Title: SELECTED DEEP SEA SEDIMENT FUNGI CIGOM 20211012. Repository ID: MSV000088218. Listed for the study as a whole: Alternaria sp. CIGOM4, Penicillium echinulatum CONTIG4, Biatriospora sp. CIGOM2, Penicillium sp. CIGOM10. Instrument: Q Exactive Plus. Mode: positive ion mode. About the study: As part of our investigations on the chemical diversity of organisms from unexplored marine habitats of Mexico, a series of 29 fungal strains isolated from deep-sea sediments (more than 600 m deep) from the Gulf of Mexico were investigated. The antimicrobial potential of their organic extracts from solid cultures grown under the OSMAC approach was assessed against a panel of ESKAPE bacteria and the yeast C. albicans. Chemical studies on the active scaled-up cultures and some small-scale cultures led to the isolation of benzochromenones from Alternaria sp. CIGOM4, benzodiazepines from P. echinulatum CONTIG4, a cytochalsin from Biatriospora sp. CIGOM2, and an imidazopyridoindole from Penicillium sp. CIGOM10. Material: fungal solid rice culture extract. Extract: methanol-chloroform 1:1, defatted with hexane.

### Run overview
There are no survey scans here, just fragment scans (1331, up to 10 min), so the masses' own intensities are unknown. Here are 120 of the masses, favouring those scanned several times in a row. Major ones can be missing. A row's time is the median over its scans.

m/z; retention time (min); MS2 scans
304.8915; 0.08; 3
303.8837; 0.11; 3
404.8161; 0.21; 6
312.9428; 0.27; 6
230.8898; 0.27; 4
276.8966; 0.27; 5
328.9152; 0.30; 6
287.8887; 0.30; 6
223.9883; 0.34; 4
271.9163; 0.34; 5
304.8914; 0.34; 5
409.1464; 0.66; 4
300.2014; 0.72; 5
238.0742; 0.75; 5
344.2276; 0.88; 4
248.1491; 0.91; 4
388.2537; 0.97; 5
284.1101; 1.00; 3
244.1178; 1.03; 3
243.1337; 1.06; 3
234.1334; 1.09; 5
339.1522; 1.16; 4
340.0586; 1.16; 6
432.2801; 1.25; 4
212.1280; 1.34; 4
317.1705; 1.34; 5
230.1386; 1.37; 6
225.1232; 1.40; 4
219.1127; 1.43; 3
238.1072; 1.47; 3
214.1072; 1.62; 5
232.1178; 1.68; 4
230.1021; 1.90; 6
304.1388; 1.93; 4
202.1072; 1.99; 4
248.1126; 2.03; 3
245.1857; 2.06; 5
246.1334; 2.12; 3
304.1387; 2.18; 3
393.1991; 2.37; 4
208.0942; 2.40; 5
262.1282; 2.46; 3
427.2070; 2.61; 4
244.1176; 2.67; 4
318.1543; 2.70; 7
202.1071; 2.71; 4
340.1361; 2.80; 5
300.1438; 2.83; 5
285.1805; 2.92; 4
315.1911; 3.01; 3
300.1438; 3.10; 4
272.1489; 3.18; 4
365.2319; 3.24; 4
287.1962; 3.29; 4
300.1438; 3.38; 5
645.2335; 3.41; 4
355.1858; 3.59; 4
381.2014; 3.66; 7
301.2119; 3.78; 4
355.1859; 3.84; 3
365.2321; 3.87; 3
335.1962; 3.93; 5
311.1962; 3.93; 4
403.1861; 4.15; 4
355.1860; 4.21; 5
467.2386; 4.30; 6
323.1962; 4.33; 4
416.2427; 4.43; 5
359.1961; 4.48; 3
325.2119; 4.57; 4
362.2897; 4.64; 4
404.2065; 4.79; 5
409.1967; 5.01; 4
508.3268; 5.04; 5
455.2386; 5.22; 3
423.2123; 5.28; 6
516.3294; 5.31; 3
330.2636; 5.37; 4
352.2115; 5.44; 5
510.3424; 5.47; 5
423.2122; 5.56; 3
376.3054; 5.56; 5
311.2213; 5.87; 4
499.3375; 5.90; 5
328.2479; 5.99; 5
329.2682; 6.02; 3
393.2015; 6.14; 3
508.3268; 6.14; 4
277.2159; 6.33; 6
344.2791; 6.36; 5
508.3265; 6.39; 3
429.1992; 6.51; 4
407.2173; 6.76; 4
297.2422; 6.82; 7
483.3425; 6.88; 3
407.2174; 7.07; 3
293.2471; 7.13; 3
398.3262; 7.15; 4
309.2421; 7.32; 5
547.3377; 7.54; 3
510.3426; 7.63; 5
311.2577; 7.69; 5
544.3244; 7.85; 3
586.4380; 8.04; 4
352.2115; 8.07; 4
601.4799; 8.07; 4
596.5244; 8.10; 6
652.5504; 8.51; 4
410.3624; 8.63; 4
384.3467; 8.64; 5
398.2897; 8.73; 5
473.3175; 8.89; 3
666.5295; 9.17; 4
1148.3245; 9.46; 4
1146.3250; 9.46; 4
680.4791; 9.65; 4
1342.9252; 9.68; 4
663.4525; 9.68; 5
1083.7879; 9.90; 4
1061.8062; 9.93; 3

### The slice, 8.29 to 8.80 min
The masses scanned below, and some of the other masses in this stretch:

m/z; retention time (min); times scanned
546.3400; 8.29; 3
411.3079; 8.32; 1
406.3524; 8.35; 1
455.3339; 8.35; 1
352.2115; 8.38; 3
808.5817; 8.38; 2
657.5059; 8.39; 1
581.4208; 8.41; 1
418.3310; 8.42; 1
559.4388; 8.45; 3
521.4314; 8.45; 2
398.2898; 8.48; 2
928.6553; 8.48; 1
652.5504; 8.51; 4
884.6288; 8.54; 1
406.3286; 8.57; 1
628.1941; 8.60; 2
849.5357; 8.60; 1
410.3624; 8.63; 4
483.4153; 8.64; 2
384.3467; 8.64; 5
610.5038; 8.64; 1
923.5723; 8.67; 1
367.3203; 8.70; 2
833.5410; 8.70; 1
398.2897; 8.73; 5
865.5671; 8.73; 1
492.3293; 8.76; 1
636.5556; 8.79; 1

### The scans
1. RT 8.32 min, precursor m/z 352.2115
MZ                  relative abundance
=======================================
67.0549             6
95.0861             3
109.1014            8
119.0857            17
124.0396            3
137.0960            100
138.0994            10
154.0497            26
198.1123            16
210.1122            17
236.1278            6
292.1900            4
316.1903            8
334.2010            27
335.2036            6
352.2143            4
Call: Likely formula C19H29NO5 ([M+H]+, ion C19H30NO5+).
Annotated peaks:
- m/z 67.0549 C5H7+
- m/z 109.1014 C8H13+
- m/z 119.0857 C9H11+
- m/z 137.0960 C9H13O+
- m/z 154.0497 C7H8NO3+
- m/z 198.1123 C10H16NO3+
- m/z 210.1122 C11H16NO3+
- m/z 236.1278 C13H18NO3+
- m/z 334.2010 C19H28NO4+ (H2O lost)
- m/z 352.2143 C19H30NO5+ precursor

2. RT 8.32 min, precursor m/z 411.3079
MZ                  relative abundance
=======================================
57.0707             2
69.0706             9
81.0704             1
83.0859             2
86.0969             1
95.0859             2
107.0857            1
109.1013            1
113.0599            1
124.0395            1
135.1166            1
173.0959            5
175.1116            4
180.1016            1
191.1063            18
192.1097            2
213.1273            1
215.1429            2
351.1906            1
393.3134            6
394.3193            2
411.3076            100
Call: Fragments with one fitting formula: 173.0959 C12H13O+, 135.1166 C10H15+, 124.0395 C6H6NO2+, 113.0599 C6H9O2+, 109.1013 C8H13+, 107.0857 C8H11+, 95.0859 C7H11+, 86.0969 C5H12N+, 83.0859 C6H11+, 81.0704 C6H9+. No formula scored well. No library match.

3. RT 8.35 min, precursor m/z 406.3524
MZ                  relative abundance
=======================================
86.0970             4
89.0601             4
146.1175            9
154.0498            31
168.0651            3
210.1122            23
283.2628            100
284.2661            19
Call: Best ion formula, uncertain: C22H48NO5+. Some main peaks are unassigned, so the spectrum may be mixed.

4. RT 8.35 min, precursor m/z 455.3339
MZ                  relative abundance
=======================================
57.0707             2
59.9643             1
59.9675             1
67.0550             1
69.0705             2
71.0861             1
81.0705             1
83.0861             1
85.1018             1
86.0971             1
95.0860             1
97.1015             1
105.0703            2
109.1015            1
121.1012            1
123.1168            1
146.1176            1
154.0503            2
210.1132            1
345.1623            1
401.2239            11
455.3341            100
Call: Fragments with one fitting formula: 154.0503 C7H8NO3+, 146.1176 C7H16NO2+, 123.1168 C9H15+, 121.1012 C9H13+, 109.1015 C8H13+, 105.0703 C8H9+, 97.1015 C7H13+, 95.0860 C7H11+, 86.0971 C5H12N+, 85.1018 C6H13+, 83.0861 C6H11+, 81.0705 C6H9+, 71.0861 C5H11+. No formula scored well. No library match.

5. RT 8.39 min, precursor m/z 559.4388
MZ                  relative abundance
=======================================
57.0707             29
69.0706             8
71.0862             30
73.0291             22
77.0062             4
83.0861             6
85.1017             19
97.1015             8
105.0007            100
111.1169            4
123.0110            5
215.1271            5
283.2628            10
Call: The ion is C32H63O5S+. Class: Carboxylic acids and derivatives.
Annotated peaks:
- m/z 57.0707 C4H9+
- m/z 69.0706 C5H9+
- m/z 71.0862 C5H11+
- m/z 73.0291 C3H5O2+
- m/z 83.0861 C6H11+
- m/z 85.1017 C6H13+
- m/z 97.1015 C7H13+
- m/z 105.0007 C3H5O2S+
- m/z 111.1169 C8H15+
- m/z 123.0110 C3H7O3S+
- m/z 283.2628 C18H35O2+

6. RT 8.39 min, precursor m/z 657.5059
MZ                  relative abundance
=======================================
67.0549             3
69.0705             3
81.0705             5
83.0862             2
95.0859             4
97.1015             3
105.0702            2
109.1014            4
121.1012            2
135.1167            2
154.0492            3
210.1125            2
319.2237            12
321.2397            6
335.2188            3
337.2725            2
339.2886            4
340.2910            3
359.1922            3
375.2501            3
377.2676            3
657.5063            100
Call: Best ion formula, uncertain: C39H70NaO6+.
Annotated peaks:
- m/z 67.0549 C5H7+
- m/z 69.0705 C5H9+
- m/z 81.0705 C6H9+
- m/z 83.0862 C6H11+
- m/z 95.0859 C7H11+
- m/z 97.1015 C7H13+
- m/z 105.0702 C8H9+
- m/z 109.1014 C8H13+
- m/z 121.1012 C9H13+
- m/z 135.1167 C10H15+
- m/z 321.2397 C18H34NaO3+
- m/z 337.2725 C19H38NaO3+
- m/z 339.2886 C19H40NaO3+
- m/z 377.2676 C21H38NaO4+
- m/z 657.5063 C39H70NaO6+ precursor

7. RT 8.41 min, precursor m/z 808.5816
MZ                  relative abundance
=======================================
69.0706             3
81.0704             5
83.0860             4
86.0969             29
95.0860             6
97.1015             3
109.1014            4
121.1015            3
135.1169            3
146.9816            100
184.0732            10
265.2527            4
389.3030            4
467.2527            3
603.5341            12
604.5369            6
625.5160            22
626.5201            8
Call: Likely formula C44H84NO8P ([M+Na]+, ion C44H84NNaO8P+).
Annotated peaks:
- m/z 81.0704 C6H9+
- m/z 86.0969 C5H12N+
- m/z 95.0860 C7H11+
- m/z 146.9816 C2H5NaO4P+
- m/z 265.2527 C18H33O+
- m/z 603.5341 C37H72NaO4+

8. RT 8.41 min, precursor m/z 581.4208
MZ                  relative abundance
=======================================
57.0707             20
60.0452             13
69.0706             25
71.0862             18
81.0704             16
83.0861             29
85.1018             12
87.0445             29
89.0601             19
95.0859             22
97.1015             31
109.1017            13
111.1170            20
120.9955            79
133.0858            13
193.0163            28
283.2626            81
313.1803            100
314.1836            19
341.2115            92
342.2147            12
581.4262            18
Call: Likely formula C32H62O5S ([M+Na]+, ion C32H62NaO5S+). Class: Carboxylic acids and derivatives. This ion alone may not settle the call.
Annotated peaks:
- m/z 57.0707 C4H9+
- m/z 69.0706 C5H9+
- m/z 71.0862 C5H11+
- m/z 81.0704 C6H9+
- m/z 83.0861 C6H11+
- m/z 85.1018 C6H13+
- m/z 87.0445 C4H7O2+
- m/z 95.0859 C7H11+
- m/z 97.1015 C7H13+
- m/z 109.1017 C8H13+
- m/z 111.1170 C8H15+
- m/z 120.9955 C3H5O3S+
- m/z 193.0163 C6H9O5S+
- m/z 581.4262 C32H62NaO5S+ precursor

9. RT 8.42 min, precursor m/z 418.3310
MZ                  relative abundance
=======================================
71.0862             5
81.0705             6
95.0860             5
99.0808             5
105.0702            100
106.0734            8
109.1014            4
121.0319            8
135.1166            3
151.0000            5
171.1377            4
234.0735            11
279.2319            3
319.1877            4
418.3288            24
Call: The ion is C26H44NO3+.
Annotated peaks:
- m/z 71.0862 C5H11+
- m/z 81.0705 C6H9+
- m/z 95.0860 C7H11+
- m/z 99.0808 C6H11O+
- m/z 105.0702 C8H9+
- m/z 418.3288 C26H44NO3+ precursor

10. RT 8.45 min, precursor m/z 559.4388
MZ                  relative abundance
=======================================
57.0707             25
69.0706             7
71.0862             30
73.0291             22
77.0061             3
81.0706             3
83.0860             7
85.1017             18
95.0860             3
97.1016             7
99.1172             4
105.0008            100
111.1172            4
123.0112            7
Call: Appears at about the same time as scan 8, and the two masses fit one molecule, C32H62O5S, as [M+Na]+ there and [M+H]+ here. The ion is then C32H63O5S+.
Annotated peaks:
- m/z 57.0707 C4H9+
- m/z 69.0706 C5H9+
- m/z 71.0862 C5H11+
- m/z 73.0291 C3H5O2+
- m/z 83.0860 C6H11+
- m/z 85.1017 C6H13+
- m/z 97.1016 C7H13+
- m/z 105.0008 C3H5O2S+
- m/z 123.0112 C3H7O3S+

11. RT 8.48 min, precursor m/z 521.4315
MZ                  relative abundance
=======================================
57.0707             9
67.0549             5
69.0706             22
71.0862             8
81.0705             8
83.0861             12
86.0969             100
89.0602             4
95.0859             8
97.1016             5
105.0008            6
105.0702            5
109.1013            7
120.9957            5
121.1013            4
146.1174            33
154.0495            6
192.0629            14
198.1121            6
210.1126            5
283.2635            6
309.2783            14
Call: Fragments with one fitting formula: 146.1174 C7H16NO2+, 109.1013 C8H13+, 95.0859 C7H11+, 86.0969 C5H12N+, 83.0861 C6H11+, 81.0705 C6H9+. Formula candidates: C31H57N2O4+, score 0.29. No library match.

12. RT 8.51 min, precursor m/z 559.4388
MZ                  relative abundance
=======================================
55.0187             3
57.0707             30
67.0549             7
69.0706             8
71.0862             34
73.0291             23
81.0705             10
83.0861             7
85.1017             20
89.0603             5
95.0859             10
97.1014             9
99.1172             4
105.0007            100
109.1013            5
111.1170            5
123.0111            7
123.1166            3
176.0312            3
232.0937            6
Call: Comes out with scan 8, and together they fit one molecule, C32H62O5S, as [M+Na]+ there and [M+H]+ here. So this ion is probably C32H63O5S+.
Annotated peaks:
- m/z 57.0707 C4H9+
- m/z 67.0549 C5H7+
- m/z 69.0706 C5H9+
- m/z 71.0862 C5H11+
- m/z 73.0291 C3H5O2+
- m/z 81.0705 C6H9+
- m/z 83.0861 C6H11+
- m/z 85.1017 C6H13+
- m/z 95.0859 C7H11+
- m/z 97.1014 C7H13+
- m/z 105.0007 C3H5O2S+
- m/z 109.1013 C8H13+
- m/z 111.1170 C8H15+
- m/z 123.0111 C3H7O3S+

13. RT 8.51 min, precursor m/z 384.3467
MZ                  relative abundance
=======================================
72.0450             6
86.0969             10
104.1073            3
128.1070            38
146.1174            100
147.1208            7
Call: Likely formula C23H45NO3 ([M+H]+, ion C23H46NO3+). Class: Fatty Acyls.
Annotated peaks:
- m/z 72.0450 C3H6NO+
- m/z 86.0969 C5H12N+
- m/z 128.1070 C7H14NO+
- m/z 146.1174 C7H16NO2+

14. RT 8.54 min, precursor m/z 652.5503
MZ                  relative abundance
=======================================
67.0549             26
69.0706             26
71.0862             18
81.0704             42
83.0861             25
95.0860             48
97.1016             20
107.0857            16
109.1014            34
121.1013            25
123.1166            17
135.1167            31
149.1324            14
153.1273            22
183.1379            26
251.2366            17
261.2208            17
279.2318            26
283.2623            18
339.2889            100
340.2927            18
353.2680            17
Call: The ion is C39H74NO6+.
Annotated peaks:
- m/z 67.0549 C5H7+
- m/z 69.0706 C5H9+
- m/z 71.0862 C5H11+
- m/z 81.0704 C6H9+
- m/z 83.0861 C6H11+
- m/z 95.0860 C7H11+
- m/z 97.1016 C7H13+
- m/z 107.0857 C8H11+
- m/z 109.1014 C8H13+
- m/z 121.1013 C9H13+
- m/z 123.1166 C9H15+
- m/z 135.1167 C10H15+
- m/z 149.1324 C11H17+
- m/z 153.1273 C10H17O+
- m/z 183.1379 C11H19O2+
- m/z 251.2366 C17H31O+
- m/z 279.2318 C18H31O2+

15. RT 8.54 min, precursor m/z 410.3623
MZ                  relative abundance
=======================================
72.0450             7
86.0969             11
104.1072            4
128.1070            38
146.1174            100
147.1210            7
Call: Likely formula C25H47NO3 ([M+H]+, ion C25H48NO3+). Class: Fatty Acyls.
Annotated peaks:
- m/z 72.0450 C3H6NO+
- m/z 86.0969 C5H12N+
- m/z 128.1070 C7H14NO+
- m/z 146.1174 C7H16NO2+

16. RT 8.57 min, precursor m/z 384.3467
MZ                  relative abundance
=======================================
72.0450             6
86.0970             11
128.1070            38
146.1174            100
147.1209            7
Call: Likely formula C23H45NO3 ([M+H]+, ion C23H46NO3+). Class: Fatty Acyls.
Annotated peaks:
- m/z 72.0450 C3H6NO+
- m/z 86.0970 C5H12N+
- m/z 128.1070 C7H14NO+
- m/z 146.1174 C7H16NO2+

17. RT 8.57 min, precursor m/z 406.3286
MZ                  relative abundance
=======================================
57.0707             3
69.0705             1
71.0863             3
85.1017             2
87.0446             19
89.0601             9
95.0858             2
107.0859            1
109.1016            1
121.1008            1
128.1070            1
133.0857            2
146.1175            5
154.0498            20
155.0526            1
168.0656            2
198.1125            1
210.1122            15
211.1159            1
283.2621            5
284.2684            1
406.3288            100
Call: Comes out with scan 13, and the two masses fit one molecule, C23H45NO3, as [M+H]+ there and [M+Na]+ here. That would make the ion C23H45NNaO3+.
Annotated peaks:
- m/z 57.0707 C4H9+
- m/z 69.0705 C5H9+
- m/z 71.0863 C5H11+
- m/z 85.1017 C6H13+
- m/z 87.0446 C4H7O2+
- m/z 95.0858 C7H11+
- m/z 107.0859 C8H11+
- m/z 109.1016 C8H13+
- m/z 121.1008 C9H13+
- m/z 128.1070 C7H14NO+
- m/z 146.1175 C7H16NO2+
- m/z 406.3288 C23H45NNaO3+ precursor

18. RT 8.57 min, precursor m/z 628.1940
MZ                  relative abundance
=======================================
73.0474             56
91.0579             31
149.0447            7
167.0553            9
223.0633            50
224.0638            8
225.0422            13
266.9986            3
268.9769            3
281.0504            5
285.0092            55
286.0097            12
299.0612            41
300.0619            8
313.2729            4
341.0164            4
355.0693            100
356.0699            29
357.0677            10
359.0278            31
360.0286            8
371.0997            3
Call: Reads as siloxane background ion.

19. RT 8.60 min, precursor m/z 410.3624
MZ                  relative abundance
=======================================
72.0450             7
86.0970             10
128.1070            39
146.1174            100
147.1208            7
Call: Likely formula C25H47NO3 ([M+H]+, ion C25H48NO3+). Class: Fatty Acyls.
Annotated peaks:
- m/z 72.0450 C3H6NO+
- m/z 86.0970 C5H12N+
- m/z 128.1070 C7H14NO+
- m/z 146.1174 C7H16NO2+

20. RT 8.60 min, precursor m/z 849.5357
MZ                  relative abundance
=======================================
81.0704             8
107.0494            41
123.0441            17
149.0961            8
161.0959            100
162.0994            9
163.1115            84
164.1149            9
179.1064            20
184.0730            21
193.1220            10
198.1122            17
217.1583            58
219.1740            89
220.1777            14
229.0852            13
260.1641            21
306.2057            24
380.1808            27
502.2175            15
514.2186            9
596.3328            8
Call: Fragments with one fitting formula: 149.0961 C10H13O+, 123.0441 C7H7O2+, 107.0494 C7H7O+, 81.0704 C6H9+. No formula scored well. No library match.

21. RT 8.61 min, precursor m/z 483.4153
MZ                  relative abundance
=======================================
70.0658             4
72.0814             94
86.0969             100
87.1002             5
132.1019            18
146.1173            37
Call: The ion is C28H55N2O4+. Class: Carboxylic acids and derivatives.
Annotated peaks:
- m/z 70.0658 C4H8N+
- m/z 72.0814 C4H10N+
- m/z 86.0969 C5H12N+
- m/z 132.1019 C6H14NO2+
- m/z 146.1173 C7H16NO2+

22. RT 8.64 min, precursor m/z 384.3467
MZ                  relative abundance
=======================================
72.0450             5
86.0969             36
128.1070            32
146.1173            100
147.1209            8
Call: Likely formula C23H45NO3 ([M+H]+, ion C23H46NO3+). Class: Fatty Acyls.
Annotated peaks:
- m/z 72.0450 C3H6NO+
- m/z 86.0969 C5H12N+
- m/z 128.1070 C7H14NO+
- m/z 146.1173 C7H16NO2+

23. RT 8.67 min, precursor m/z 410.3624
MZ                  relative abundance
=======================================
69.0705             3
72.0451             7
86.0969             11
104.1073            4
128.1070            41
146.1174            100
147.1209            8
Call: Likely formula C25H47NO3 ([M+H]+, ion C25H48NO3+).
Annotated peaks:
- m/z 72.0451 C3H6NO+
- m/z 86.0969 C5H12N+
- m/z 128.1070 C7H14NO+
- m/z 146.1174 C7H16NO2+

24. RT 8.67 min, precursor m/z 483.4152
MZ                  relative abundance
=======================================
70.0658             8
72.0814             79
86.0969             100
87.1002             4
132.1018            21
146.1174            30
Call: The ion is C28H55N2O4+.
Annotated peaks:
- m/z 70.0658 C4H8N+
- m/z 72.0814 C4H10N+
- m/z 86.0969 C5H12N+
- m/z 132.1018 C6H14NO2+
- m/z 146.1174 C7H16NO2+

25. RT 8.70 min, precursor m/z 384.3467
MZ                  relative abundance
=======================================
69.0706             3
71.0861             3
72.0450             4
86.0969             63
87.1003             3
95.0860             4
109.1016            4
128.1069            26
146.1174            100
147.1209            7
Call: Likely formula C23H45NO3 ([M+H]+, ion C23H46NO3+). Class: Carboxylic acids and derivatives.
Structure candidates for C23H45NO3 [M+H]+, most likely first:
- methyl (2S)-2-(hexadecanoylamino)-4-methylpentanoate, CCCCCCCCCCCCCCCC(=O)NC(CC(C)C)C(=O)OC, p=0.17
- none of these, p=0.83
Annotated peaks:
- m/z 72.0450 C3H6NO+
- m/z 86.0969 C5H12N+
- m/z 128.1069 C7H14NO+
- m/z 146.1174 C7H16NO2+

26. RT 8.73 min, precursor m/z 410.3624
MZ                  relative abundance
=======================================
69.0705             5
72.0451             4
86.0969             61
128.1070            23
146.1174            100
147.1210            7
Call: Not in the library, but it fragments like FA 18:1 amide of leucine offset by +14.0157 = +CH2. (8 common, 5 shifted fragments) So [M+H]+ of C25H47NO3. Probably one more CH2 (methylated form or homolog); the site is not known. The link is tentative.
Annotated peaks:
- m/z 86.0969 C5H12N+
- m/z 146.1174 C7H16NO2+

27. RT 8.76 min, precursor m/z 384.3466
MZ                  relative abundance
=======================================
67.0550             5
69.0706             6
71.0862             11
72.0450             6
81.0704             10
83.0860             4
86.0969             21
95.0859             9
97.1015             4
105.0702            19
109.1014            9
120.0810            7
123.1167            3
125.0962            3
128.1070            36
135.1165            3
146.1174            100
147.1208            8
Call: Likely formula C23H45NO3 ([M+H]+, ion C23H46NO3+).
Annotated peaks:
- m/z 67.0550 C5H7+
- m/z 69.0706 C5H9+
- m/z 71.0862 C5H11+
- m/z 72.0450 C3H6NO+
- m/z 81.0704 C6H9+
- m/z 86.0969 C5H12N+
- m/z 95.0859 C7H11+
- m/z 97.1015 C7H13+
- m/z 105.0702 C8H9+
- m/z 109.1014 C8H13+
- m/z 120.0810 C8H10N+
- m/z 128.1070 C7H14NO+
- m/z 146.1174 C7H16NO2+

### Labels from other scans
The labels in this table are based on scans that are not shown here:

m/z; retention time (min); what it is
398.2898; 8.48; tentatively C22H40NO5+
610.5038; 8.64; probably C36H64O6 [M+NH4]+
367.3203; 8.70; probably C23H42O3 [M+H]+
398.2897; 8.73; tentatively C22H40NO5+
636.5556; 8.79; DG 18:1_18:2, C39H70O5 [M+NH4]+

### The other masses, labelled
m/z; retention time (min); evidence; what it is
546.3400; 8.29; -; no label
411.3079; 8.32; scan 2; no label
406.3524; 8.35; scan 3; tentatively C22H48NO5+ (the spectrum may be mixed)
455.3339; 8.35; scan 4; no label
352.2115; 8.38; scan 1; probably C19H29NO5 [M+H]+
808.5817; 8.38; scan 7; probably C44H84NO8P [M+Na]+
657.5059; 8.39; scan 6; tentatively C39H70NaO6+
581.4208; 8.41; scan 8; probably C32H62O5S [M+Na]+
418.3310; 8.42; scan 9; C26H44NO3+
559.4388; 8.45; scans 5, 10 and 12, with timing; probably [M+H]+ of the molecule that gives 581.4208 (C32H62O5S)
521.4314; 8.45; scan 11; no label
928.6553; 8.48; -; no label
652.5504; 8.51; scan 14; C39H74NO6+
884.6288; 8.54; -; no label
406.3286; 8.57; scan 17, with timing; probably [M+Na]+ of the molecule that gives 384.3467 (C23H45NO3)
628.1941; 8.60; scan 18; probably a siloxane background ion
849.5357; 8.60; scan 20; no label
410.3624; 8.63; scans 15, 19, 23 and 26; probably C25H47NO3 [M+H]+
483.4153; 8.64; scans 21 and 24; C28H55N2O4+
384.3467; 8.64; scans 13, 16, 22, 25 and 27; probably C23H45NO3 [M+H]+
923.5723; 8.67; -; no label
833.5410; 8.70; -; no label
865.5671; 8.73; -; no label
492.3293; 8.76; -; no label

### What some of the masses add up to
- At 8.41 min, 2 masses probably come from one molecule, C32H62O5S: 581.4208 [M+Na]+ and 559.4388 [M+H]+.
- At 8.64 min, 2 masses probably come from one molecule, C23H45NO3: 384.3467 [M+H]+ and 406.3286 [M+Na]+.